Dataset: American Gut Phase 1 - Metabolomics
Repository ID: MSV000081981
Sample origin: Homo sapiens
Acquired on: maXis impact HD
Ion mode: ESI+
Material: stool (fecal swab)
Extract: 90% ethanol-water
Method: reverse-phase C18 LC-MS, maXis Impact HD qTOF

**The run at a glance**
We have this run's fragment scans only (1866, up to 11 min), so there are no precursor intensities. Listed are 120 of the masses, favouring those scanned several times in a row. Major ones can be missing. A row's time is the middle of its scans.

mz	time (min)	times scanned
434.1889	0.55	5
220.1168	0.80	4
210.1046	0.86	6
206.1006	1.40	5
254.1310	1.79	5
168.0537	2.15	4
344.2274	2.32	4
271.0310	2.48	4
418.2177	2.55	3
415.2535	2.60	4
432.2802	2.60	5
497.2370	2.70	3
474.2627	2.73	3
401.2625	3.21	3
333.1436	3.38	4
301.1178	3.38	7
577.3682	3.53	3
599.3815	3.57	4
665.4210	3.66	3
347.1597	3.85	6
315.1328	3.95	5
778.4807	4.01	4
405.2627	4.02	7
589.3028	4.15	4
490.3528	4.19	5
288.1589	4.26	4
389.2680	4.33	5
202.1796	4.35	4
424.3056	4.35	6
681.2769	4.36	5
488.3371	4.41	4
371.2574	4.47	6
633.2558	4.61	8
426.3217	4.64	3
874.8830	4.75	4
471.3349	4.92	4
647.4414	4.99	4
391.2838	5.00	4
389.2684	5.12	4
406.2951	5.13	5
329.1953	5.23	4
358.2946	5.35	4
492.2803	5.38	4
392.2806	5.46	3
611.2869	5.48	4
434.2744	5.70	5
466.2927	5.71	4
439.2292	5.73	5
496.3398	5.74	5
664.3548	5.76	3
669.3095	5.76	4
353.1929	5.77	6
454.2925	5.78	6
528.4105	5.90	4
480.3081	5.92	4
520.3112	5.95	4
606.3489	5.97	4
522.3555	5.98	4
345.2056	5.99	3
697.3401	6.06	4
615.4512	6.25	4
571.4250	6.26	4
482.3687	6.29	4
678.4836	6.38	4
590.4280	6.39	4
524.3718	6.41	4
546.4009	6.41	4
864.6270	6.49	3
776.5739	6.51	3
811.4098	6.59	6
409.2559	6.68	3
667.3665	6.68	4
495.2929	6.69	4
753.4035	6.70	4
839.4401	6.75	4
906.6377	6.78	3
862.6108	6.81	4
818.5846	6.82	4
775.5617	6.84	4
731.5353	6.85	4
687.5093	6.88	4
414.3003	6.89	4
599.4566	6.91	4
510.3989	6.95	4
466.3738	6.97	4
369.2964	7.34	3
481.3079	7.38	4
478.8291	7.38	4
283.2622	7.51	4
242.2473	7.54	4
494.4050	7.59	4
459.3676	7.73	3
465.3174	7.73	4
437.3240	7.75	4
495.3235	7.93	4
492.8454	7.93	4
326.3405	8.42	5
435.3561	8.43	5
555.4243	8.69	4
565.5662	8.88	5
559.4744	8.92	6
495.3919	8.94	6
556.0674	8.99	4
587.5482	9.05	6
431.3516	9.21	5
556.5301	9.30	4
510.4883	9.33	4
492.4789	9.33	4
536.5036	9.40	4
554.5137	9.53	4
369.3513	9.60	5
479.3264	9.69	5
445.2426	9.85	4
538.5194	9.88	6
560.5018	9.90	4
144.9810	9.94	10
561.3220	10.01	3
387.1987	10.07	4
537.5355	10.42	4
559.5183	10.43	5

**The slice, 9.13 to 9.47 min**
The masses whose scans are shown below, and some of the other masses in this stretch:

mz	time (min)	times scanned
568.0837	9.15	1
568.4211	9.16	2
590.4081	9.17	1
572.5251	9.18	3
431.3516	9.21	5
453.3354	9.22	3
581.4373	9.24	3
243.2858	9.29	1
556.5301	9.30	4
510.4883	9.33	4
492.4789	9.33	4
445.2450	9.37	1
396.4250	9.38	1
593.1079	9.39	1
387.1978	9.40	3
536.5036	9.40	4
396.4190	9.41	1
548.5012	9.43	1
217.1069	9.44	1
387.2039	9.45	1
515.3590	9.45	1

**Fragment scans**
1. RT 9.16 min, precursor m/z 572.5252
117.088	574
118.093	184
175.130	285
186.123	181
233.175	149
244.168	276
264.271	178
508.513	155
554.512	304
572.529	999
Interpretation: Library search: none. No confident formula. Mass differences fit H2O to 554.512.

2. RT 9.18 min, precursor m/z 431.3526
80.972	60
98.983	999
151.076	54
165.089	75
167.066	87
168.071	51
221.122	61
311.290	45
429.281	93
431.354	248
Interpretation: Ion formula probably C28H47O3+. A better scan would help confirm this. Some main peaks are unassigned, so the spectrum may be mixed.

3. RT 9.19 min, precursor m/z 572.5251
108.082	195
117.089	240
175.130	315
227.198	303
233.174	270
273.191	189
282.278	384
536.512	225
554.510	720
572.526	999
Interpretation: The ion is C34H70NO5+. Some main peaks are unassigned, so the spectrum may be mixed.

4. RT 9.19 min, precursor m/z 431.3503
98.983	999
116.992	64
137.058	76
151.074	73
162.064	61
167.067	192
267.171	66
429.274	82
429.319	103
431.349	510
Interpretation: Ion formula probably C28H47O3+. A better scan would help confirm this. Some main peaks are unassigned, so the spectrum may be mixed.

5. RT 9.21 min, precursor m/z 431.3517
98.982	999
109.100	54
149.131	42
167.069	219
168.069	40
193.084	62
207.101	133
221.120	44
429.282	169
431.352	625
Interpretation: Ion formula probably C28H47O3+. A better scan would help confirm this. Some main peaks are unassigned, so the spectrum may be mixed.

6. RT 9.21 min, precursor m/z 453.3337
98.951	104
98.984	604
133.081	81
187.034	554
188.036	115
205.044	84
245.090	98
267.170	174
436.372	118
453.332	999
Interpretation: Ion formula probably C30H45O3+. A better scan would help confirm this. Some main peaks are unassigned, so the spectrum may be mixed.

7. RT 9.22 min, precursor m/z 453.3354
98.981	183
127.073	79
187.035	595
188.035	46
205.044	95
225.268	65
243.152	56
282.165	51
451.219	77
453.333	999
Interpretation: The ion is C30H45O3+. A better scan would help confirm this.

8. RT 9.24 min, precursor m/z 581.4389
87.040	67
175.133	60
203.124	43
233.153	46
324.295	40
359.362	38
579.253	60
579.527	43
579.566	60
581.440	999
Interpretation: Ion formula probably C32H62NaO7+. Another ion of the same compound would help confirm this.

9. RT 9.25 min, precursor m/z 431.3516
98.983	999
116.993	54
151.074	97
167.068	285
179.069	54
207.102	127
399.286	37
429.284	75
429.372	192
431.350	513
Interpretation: Ion formula probably C28H47O3+. A better scan would help confirm this. Some main peaks are unassigned, so the spectrum may be mixed.

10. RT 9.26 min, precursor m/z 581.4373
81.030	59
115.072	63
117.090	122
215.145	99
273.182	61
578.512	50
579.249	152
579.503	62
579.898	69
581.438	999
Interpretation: Ion formula probably C32H62NaO7+. Another ion of the same compound would help confirm this.

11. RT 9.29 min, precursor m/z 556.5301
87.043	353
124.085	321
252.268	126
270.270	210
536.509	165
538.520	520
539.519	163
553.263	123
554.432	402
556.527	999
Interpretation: Ion formula probably C34H70NO4+.

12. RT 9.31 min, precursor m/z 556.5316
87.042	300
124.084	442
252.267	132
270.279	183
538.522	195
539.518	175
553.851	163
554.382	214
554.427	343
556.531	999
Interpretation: The ion is C34H70NO4+. A better scan would help confirm this.

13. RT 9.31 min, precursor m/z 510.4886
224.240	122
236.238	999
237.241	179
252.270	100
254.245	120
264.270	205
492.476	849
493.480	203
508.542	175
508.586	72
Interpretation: The ion is C32H64NO3+. A better scan would help confirm this.

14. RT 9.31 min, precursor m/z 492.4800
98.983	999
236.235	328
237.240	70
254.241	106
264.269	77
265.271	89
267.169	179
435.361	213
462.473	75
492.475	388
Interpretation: Ion formula probably C32H62NO2+. A better scan would help confirm this. Some main peaks are unassigned, so the spectrum may be mixed.

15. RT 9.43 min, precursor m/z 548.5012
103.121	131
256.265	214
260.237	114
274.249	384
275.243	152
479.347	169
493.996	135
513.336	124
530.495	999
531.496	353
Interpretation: Ion formula probably C35H66NO3+. A better scan would help confirm this.

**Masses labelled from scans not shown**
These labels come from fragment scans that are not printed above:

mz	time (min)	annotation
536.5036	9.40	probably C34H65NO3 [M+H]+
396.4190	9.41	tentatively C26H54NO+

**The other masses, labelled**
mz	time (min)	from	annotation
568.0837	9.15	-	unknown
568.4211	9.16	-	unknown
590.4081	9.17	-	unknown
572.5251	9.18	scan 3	probably C34H70NO5+ (the spectrum may be mixed)
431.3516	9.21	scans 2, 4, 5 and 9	tentatively C28H47O3+ (the spectrum may be mixed)
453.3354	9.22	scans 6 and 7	tentatively C30H45O3+ (the spectrum may be mixed)
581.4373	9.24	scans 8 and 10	tentatively C32H62NaO7+
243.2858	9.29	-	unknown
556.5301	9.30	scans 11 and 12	tentatively C34H70NO4+
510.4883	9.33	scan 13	probably C32H64NO3+
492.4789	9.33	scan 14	tentatively C32H62NO2+ (the spectrum may be mixed)
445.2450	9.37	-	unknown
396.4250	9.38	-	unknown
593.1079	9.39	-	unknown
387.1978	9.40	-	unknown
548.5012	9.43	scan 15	tentatively C35H66NO3+
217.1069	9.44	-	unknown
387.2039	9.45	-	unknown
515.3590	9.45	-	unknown